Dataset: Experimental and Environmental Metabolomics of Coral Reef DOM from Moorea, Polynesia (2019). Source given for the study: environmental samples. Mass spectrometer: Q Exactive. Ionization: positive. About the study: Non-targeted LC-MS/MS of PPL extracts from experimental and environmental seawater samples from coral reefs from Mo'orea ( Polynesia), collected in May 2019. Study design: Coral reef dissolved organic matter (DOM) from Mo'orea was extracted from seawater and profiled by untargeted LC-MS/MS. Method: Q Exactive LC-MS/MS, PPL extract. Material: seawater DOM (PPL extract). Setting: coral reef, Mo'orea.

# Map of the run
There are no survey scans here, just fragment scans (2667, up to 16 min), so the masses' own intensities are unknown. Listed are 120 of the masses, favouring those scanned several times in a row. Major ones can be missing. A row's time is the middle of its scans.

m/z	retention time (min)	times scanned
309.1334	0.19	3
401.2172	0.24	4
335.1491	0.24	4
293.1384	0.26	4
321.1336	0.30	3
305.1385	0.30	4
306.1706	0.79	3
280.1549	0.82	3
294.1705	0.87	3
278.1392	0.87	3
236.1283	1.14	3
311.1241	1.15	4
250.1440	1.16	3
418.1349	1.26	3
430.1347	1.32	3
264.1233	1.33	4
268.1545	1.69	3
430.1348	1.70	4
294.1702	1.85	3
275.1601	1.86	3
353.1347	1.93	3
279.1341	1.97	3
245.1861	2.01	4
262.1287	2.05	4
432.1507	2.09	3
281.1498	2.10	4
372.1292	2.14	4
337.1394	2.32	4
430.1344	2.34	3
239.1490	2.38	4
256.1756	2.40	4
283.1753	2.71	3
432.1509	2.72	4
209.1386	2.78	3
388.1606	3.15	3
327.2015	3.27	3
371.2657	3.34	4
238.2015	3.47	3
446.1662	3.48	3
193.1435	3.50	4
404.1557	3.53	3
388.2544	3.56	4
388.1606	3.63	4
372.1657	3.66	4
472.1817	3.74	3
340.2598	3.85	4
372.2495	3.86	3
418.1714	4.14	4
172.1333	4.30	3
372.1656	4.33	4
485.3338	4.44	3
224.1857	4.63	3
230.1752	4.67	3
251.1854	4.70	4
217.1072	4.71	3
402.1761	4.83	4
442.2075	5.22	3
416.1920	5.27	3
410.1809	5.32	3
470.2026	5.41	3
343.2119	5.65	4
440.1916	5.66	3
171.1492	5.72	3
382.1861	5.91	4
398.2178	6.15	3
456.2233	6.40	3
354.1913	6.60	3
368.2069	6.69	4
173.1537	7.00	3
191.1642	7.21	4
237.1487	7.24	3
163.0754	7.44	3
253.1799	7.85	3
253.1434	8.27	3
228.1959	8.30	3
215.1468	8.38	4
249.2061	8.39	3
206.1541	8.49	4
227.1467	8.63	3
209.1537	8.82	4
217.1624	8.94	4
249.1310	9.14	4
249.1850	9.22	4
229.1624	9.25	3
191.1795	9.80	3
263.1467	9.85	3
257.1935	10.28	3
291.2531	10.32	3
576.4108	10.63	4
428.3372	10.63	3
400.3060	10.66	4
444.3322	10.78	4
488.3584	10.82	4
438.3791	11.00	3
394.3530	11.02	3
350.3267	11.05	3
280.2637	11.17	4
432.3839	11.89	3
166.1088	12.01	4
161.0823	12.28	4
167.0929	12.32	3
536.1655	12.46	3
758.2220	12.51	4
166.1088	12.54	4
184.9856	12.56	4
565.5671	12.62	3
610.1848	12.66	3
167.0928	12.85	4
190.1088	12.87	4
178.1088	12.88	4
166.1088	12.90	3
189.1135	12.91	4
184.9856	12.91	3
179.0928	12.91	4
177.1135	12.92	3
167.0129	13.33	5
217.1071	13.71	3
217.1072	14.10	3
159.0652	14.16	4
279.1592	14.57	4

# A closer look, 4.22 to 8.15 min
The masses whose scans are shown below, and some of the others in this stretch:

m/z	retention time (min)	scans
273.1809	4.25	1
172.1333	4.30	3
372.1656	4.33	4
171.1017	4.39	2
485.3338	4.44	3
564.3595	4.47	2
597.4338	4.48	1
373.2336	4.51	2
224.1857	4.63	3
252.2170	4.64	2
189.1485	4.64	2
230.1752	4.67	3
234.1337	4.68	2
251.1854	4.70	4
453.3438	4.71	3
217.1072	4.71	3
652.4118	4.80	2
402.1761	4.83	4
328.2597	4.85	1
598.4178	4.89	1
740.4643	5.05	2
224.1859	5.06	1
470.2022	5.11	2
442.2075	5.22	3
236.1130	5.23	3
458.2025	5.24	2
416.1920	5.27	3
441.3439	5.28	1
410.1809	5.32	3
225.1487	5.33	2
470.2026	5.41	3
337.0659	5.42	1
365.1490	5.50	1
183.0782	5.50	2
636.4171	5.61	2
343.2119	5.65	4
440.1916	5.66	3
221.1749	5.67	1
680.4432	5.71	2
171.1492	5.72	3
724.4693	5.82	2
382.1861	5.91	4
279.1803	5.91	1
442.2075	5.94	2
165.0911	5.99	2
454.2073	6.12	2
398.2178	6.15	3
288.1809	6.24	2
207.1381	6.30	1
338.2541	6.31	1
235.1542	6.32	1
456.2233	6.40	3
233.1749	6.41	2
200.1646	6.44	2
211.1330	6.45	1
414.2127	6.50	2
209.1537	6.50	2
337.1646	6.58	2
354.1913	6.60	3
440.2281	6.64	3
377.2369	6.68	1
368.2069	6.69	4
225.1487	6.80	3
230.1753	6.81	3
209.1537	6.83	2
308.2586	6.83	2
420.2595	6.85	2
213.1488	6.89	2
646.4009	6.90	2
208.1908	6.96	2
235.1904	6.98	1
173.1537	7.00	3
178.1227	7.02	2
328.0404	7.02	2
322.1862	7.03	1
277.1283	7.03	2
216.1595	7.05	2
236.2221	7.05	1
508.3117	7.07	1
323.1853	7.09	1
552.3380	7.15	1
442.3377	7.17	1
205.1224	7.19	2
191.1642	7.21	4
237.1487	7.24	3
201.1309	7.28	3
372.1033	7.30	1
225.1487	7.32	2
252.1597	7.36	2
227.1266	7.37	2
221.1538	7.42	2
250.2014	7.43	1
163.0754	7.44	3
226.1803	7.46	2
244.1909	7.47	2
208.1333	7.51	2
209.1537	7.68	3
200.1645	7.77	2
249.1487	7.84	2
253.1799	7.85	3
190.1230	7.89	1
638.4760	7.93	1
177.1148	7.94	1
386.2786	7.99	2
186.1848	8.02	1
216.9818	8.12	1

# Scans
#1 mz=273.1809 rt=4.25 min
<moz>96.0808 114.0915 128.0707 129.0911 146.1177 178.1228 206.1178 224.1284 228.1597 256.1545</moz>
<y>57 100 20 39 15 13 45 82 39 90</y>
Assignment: C13H25N2O4+; most likely C13H24N2O4 as [M+H]+. No structure assigned. (p = 0.96). Likely class: Fatty Acyls.
Possible structures for C13H24N2O4 [M+H]+ (probability):
- 0.19 COC(=O)CCCCCNC(=O)CCCCC(N)=O (in silico)
- 0.81 other

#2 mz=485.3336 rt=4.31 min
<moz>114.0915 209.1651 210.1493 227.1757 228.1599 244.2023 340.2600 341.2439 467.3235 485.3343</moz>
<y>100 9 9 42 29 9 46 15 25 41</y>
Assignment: C24H45N4O6+; most likely C24H44N4O6 as [M+H]+. No structure assigned. (p = 0.90) Likely class: Carboxylic acids and derivatives.

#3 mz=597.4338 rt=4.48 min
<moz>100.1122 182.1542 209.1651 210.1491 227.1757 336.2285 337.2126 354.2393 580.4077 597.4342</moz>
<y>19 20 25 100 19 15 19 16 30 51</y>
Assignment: C30H57N6O6+; most likely C30H56N6O6 as [M+H]+. No structure assigned. (p = 0.95). Likely class: Fatty Acyls.
Possible structures for C30H56N6O6 [M+H]+ (probability):
- 0.14 NC(=O)CCCCC(=O)NCCCCCCNC(=O)CCCCC(=O)NCCCCCCNC(=O)CCCCC(N)=O (in silico)
- 0.86 other

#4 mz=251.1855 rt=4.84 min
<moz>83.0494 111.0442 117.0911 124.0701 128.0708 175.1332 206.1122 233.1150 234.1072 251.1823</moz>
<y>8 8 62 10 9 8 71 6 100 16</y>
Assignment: C12H27O5+; most likely C12H26O5 as [M+H]+. No structure assigned. Much of the strong signal is not assigned to this ion.

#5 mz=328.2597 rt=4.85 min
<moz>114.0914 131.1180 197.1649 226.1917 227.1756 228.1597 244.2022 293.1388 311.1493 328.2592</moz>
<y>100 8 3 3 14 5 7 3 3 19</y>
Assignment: C17H34N3O3+; most likely C17H33N3O3 as [M+H]+. No structure assigned. (p = 0.93) Likely class: Fatty Acyls.

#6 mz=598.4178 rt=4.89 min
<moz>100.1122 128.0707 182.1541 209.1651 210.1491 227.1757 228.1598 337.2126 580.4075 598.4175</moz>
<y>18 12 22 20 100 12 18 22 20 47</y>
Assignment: C30H56N5O7+; most likely C30H55N5O7 as [M+H]+. No structure assigned. (p = 0.93) Likely class: Fatty Acyls.

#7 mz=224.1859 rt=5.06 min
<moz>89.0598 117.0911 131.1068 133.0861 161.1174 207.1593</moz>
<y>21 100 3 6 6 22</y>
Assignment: [M+NH4]+ of C10H22O4; best candidate, uncertain: 1-ethoxy-2-[2-(2-ethoxyethoxy)ethoxy]ethane, CCOCCOCCOCCOCC. (p = 0.61). Likely class: Organooxygen compounds.
Possible structures for C10H22O4 [M+NH4]+ (probability):
- 0.61 1-ethoxy-2-[2-(2-ethoxyethoxy)ethoxy]ethane, CCOCCOCCOCCOCC
- 0.39 other

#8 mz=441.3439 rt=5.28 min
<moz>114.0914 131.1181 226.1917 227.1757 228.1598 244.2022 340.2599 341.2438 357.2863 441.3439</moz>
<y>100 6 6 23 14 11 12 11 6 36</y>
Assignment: Tentative composition C23H45N4O4+. (p = 0.68)

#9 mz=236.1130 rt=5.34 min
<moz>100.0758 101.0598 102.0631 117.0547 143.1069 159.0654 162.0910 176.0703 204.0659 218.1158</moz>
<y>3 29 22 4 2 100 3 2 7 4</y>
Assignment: Likely triacetin, CC(=O)OCC(COC(C)=O)OC(C)=O (C9H14O6, [M+NH4]+). (p = 0.72).
Possible structures for C9H14O6 [M+NH4]+ (probability):
- 0.72 triacetin, CC(=O)OCC(COC(C)=O)OC(C)=O
- 0.06 1,1-diacetyloxypropan-2-yl acetate, CC(=O)OC(C)C(OC(C)=O)OC(C)=O
- 0.22 other

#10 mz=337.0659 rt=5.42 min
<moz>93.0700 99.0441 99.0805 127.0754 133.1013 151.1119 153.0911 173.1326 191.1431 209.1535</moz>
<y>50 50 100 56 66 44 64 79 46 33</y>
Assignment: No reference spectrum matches. No confident formula. Small ions: 133.1013 C10H13+, 127.0754 C7H11O2+, 99.0805 C6H11O+, 99.0441 C5H7O2+, 93.0700 C7H9+.

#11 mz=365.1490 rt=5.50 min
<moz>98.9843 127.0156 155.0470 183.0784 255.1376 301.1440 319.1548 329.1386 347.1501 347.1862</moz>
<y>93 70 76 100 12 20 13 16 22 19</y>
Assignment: The ion is C12H31O8P2+. (p = 1.00)

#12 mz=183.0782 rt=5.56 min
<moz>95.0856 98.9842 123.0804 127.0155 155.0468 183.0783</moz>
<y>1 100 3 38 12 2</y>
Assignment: C6H15O4P, seen as [M+H]+; assigned to Triethyl phosphate, CCOP(=O)(OCC)OCC. (p = 0.98). Likely class: Organic phosphoric acids and derivatives.
Possible structures for C6H15O4P [M+H]+ (probability):
- 0.98 Triethyl phosphate, CCOP(=O)(OCC)OCC
- 0.02 other

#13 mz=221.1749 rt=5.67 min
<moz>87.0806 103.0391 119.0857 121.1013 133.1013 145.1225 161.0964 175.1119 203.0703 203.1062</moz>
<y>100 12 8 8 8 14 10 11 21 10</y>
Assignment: C11H25O4+; most likely C11H24O4 as [M+H]+. No structure assigned. (p = 0.98) Likely class: Organooxygen compounds.

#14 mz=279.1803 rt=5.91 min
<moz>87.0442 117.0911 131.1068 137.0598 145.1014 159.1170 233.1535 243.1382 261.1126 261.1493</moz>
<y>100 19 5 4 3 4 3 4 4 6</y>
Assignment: C13H27O6+; most likely C13H26O6 as [M+H]+. No structure assigned. (p = 0.82)

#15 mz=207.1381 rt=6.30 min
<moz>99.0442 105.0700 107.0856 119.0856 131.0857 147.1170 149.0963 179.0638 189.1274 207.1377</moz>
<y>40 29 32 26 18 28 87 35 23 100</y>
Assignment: C13H19O2+; most likely C13H18O2 as [M+H]+. No structure assigned. (p = 0.74)

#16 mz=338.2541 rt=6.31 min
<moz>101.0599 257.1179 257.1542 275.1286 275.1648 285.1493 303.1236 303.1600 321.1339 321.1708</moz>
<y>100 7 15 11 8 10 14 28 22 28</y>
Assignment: C16H36NO6+; most likely C16H32O6 as [M+NH4]+. No structure assigned. Much of the strong signal is not assigned to this ion.

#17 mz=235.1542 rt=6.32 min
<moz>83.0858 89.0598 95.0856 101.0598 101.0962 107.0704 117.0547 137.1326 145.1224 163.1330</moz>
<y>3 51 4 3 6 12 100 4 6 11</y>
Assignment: C11H23O5+; most likely C11H22O5 as [M+H]+. No structure assigned. (p = 0.88).
Possible structures for C11H22O5 [M+H]+ (probability):
- 0.38 methyl 2-[2-(2-butoxyethoxy)ethoxy]acetate, CCCCOCCOCCOCC(=O)OC
- 0.62 other

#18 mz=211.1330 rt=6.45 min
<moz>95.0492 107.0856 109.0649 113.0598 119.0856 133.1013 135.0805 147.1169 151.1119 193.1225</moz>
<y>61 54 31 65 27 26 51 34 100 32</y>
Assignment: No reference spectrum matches. No confident formula. Losses from the precursor: H2O to 193.1225, C2H4O2 to 151.1119, CH2O2 + H2O to 147.1169. Small ions: 151.1119 C10H15O+, 135.0805 C9H11O+, 113.0598 C6H9O2+, 107.0856 C8H11+, 95.0492 C6H7O+.

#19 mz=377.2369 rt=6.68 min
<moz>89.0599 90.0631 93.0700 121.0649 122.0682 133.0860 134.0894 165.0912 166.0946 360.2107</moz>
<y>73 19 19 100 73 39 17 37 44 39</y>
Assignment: C18H34NO7+; most likely C18H30O7 as [M+NH4]+. No structure assigned. What was isolated is the M+1 isotope of that ion. (p = 0.73)

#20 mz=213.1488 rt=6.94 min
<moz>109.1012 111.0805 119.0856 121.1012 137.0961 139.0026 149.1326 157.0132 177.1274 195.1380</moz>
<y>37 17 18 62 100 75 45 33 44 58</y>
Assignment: C12H21O3+; most likely C12H20O3 as [M+H]+. No structure assigned. (p = 0.87)

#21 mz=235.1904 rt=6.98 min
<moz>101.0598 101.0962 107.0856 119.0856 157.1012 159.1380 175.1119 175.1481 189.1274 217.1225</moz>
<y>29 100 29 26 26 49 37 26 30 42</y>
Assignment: C12H27O4+; most likely C12H26O4 as [M+H]+. No structure assigned.

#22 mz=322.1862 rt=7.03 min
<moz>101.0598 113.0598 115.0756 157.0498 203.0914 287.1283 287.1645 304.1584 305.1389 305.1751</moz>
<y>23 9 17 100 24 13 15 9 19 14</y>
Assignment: C14H28NO7+; most likely C14H24O7 as [M+NH4]+. No structure assigned. (p = 0.88)

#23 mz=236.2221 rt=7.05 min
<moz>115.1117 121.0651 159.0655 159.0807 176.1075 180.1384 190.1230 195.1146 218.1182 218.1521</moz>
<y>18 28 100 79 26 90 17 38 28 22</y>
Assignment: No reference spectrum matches. No confident formula.

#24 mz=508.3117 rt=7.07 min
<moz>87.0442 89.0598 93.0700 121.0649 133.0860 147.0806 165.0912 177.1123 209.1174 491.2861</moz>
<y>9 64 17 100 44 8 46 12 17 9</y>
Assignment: Likely OCCOCCOCCOCCOCCOCCOCCOCCOCCOc1ccccc1 (C24H42O10, [M+NH4]+). (p = 0.76). Likely class: Phenol ethers.
Possible structures for C24H42O10 [M+NH4]+ (probability):
- 0.76 OCCOCCOCCOCCOCCOCCOCCOCCOCCOc1ccccc1
- 0.24 other

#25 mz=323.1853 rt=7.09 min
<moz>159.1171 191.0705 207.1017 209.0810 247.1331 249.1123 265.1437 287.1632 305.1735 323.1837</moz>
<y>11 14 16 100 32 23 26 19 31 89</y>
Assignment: C18H27O5+; most likely C18H26O5 as [M+H]+. No structure assigned. (p = 0.89)

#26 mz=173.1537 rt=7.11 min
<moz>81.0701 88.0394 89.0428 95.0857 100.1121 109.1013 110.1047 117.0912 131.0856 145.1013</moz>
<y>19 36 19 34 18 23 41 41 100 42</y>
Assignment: C10H21O2+; most likely C10H20O2 as [M+H]+. No structure assigned.

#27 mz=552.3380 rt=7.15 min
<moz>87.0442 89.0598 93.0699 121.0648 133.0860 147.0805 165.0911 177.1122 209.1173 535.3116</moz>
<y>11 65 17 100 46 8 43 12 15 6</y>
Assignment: Likely OCCOCCOCCOCCOCCOCCOCCOCCOCCOCCOc1ccccc1 (C26H46O11, [M+NH4]+). (p = 0.74). Likely class: Phenol ethers.
Possible structures for C26H46O11 [M+NH4]+ (probability):
- 0.74 OCCOCCOCCOCCOCCOCCOCCOCCOCCOCCOc1ccccc1
- 0.26 other

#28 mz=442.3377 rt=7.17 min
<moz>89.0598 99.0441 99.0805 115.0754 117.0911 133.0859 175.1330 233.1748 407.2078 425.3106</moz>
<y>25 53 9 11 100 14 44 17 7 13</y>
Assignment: [M+NH4]+ of C21H44O8; a weak lead is PPG (7), CC(O)COC(C)COC(C)COC(C)COC(C)COC(C)COC(C)CO or something close to it. (p = 0.55)

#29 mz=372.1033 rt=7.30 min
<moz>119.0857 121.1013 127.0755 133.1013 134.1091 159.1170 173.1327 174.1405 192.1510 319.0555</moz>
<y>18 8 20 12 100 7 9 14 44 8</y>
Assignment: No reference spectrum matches. No confident formula. Small ions: 159.1170 C12H15+, 133.1013 C10H13+, 127.0755 C7H11O2+, 121.1013 C9H13+, 119.0857 C9H11+.

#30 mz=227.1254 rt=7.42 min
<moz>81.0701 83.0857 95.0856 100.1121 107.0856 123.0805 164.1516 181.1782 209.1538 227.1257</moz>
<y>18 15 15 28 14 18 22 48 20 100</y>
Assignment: Tentative composition C10H20NaO4+. A better scan would help confirm this.

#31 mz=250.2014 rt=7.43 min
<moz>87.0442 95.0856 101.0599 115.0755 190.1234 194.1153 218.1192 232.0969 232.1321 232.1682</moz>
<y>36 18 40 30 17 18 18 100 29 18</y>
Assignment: Tentative composition C12H28NO4+. Another ion of the same compound would help confirm this. (p = 0.88)

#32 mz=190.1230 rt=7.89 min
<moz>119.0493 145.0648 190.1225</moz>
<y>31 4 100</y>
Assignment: The ion is C12H16NO+. A better scan would help confirm this. (p = 0.97)

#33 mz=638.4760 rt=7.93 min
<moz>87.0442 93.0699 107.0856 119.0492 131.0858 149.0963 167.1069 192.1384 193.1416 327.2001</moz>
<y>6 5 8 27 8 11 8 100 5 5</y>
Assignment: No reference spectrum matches. Ranked ion formulas (unconfirmed): C35H64N3O7+, score 0.24. Small ions: 167.1069 C10H15O2+, 149.0963 C10H13O+, 131.0858 C10H11+, 107.0856 C8H11+, 87.0442 C4H7O2+.

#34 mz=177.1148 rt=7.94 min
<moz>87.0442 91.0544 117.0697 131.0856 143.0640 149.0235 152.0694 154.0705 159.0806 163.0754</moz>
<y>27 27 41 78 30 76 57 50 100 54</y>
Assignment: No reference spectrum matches. No confident formula. Small ions: 131.0856 C10H11+, 117.0697 C9H9+.

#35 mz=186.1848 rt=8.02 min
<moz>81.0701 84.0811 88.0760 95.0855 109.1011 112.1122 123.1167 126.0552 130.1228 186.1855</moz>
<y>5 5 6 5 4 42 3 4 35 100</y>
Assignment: C11H24NO+; most likely C11H23NO as [M+H]+. No structure assigned. (p = 0.84)

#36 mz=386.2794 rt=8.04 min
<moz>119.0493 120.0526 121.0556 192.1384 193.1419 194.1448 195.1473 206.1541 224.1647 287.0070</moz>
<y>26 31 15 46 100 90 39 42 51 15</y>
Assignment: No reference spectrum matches. No confident formula.

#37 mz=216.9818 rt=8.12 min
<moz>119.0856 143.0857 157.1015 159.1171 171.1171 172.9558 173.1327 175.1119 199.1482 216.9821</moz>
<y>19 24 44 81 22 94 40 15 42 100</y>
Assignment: Tentative composition C9H7Cl2O2+. Much of the strong signal is not assigned to this ion.

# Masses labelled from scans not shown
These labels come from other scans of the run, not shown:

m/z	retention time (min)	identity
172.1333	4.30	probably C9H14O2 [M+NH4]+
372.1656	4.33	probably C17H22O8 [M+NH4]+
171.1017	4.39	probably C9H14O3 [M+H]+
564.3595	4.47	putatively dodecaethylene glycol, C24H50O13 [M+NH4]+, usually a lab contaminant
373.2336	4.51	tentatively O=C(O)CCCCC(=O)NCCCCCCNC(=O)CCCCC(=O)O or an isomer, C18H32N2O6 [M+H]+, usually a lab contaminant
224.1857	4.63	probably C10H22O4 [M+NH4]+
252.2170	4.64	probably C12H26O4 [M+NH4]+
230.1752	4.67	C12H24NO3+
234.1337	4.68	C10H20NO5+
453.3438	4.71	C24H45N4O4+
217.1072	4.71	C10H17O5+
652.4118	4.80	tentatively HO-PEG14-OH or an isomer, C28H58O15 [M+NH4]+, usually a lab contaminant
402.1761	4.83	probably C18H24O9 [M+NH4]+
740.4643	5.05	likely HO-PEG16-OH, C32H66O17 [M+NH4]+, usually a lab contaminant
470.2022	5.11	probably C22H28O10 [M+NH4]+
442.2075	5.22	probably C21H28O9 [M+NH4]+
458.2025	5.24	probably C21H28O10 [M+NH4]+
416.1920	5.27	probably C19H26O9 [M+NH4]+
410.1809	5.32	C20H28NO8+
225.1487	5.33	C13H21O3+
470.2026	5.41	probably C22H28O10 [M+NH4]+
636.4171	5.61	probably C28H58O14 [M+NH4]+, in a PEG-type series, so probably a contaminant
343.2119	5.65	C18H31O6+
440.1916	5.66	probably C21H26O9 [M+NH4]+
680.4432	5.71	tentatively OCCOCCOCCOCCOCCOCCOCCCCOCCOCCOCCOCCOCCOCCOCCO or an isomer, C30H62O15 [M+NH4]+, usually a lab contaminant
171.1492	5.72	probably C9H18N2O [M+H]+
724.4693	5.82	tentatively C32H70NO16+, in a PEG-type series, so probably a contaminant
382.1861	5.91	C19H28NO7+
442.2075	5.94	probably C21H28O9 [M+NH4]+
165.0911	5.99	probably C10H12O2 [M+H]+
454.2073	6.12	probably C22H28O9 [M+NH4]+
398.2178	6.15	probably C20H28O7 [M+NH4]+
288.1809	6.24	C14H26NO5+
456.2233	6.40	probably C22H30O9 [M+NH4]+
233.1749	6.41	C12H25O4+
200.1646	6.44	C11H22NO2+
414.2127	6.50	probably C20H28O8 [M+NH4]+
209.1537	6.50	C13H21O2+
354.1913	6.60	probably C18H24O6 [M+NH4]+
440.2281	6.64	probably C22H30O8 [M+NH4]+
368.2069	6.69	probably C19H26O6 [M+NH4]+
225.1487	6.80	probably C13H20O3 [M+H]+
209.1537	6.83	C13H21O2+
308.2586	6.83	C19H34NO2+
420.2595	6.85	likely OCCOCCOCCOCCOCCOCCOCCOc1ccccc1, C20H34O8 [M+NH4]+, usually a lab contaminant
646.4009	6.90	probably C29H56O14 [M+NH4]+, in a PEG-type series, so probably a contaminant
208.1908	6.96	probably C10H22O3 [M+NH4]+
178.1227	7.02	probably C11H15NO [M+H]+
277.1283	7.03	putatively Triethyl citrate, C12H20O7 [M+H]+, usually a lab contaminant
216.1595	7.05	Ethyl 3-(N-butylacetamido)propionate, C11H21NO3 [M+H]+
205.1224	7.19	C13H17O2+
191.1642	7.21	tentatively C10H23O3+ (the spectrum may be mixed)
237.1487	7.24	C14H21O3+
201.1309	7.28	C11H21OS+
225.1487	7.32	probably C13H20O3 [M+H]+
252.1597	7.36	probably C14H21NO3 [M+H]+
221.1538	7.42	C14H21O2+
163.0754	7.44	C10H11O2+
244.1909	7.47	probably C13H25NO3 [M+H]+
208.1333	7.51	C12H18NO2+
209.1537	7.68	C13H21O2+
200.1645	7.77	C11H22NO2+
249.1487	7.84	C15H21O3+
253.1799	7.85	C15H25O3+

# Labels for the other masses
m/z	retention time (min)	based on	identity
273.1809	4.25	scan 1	probably C13H24N2O4 [M+H]+
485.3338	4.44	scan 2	probably C24H44N4O6 [M+H]+
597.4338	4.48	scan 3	probably C30H56N6O6 [M+H]+
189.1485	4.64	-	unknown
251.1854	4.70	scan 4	probably C12H26O5 [M+H]+ (the spectrum may be mixed)
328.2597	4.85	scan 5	probably C17H33N3O3 [M+H]+
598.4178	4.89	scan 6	probably C30H55N5O7 [M+H]+
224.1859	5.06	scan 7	tentatively 1-ethoxy-2-[2-(2-ethoxyethoxy)ethoxy]ethane, C10H22O4 [M+NH4]+, usually a lab contaminant
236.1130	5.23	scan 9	likely triacetin, C9H14O6 [M+NH4]+
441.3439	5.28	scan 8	tentatively C23H45N4O4+
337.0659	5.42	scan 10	unknown
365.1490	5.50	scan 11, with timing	probably [2M+H]+ of the molecule that gives 183.0782 (Triethyl phosphate), usually a lab contaminant
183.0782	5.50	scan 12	Triethyl phosphate, C6H15O4P [M+H]+, usually a lab contaminant
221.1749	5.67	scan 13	probably C11H24O4 [M+H]+
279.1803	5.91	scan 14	probably C13H26O6 [M+H]+
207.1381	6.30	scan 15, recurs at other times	probably C13H18O2 [M+H]+ (perhaps background, or a peak's tail)
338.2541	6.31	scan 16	probably C16H32O6 [M+NH4]+ (the spectrum may be mixed)
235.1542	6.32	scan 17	probably C11H22O5 [M+H]+
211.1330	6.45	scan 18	unknown
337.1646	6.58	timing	probably [M+H]+ of the molecule that gives 354.1913 (C18H24O6)
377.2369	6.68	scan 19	perhaps an isotope peak of C18H34NO7+
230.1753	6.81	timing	probably [M+NH4]+ of the molecule that gives 213.1488 (C12H20O3)
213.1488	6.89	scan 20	probably C12H20O3 [M+H]+
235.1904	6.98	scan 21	probably C12H26O4 [M+H]+
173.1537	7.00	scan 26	probably C10H20O2 [M+H]+
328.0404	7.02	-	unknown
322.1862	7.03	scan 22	probably C14H24O7 [M+NH4]+
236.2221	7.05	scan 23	unknown
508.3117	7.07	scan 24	likely OCCOCCOCCOCCOCCOCCOCCOCCOCCOc1ccccc1, C24H42O10 [M+NH4]+, usually a lab contaminant
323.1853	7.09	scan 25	probably C18H26O5 [M+H]+
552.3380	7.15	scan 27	likely OCCOCCOCCOCCOCCOCCOCCOCCOCCOCCOc1ccccc1, C26H46O11 [M+NH4]+, usually a lab contaminant
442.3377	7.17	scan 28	tentatively PPG (7) or an isomer, C21H44O8 [M+NH4]+, usually a lab contaminant
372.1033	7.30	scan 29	unknown
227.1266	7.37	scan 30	tentatively C10H20NaO4+
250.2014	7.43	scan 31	tentatively C12H28NO4+
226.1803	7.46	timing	probably [M+H-H2O]+ of the molecule that gives 244.1909 (C13H25NO3)
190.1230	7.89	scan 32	probably C12H16NO+
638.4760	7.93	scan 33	unknown
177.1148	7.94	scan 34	unknown
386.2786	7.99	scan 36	unknown
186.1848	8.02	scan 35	probably C11H23NO [M+H]+
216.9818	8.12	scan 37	tentatively C9H7Cl2O2+ (the spectrum may be mixed)

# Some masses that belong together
- At 5.50 min, 2 masses probably come from one molecule, Triethyl phosphate (C6H15O4P), usually a lab contaminant: 183.0782 [M+H]+ and 365.1490 [2M+H]+.
- At 6.60 min, 2 masses probably come from one molecule, C18H24O6: 354.1913 [M+NH4]+ and 337.1646 [M+H]+.
- At 6.89 min, 2 masses probably come from one molecule, C12H20O3: 213.1488 [M+H]+ and 230.1753 [M+NH4]+.
- At 7.47 min, 2 masses probably come from one molecule, C13H25NO3: 244.1909 [M+H]+ and 226.1803 [M+H-H2O]+.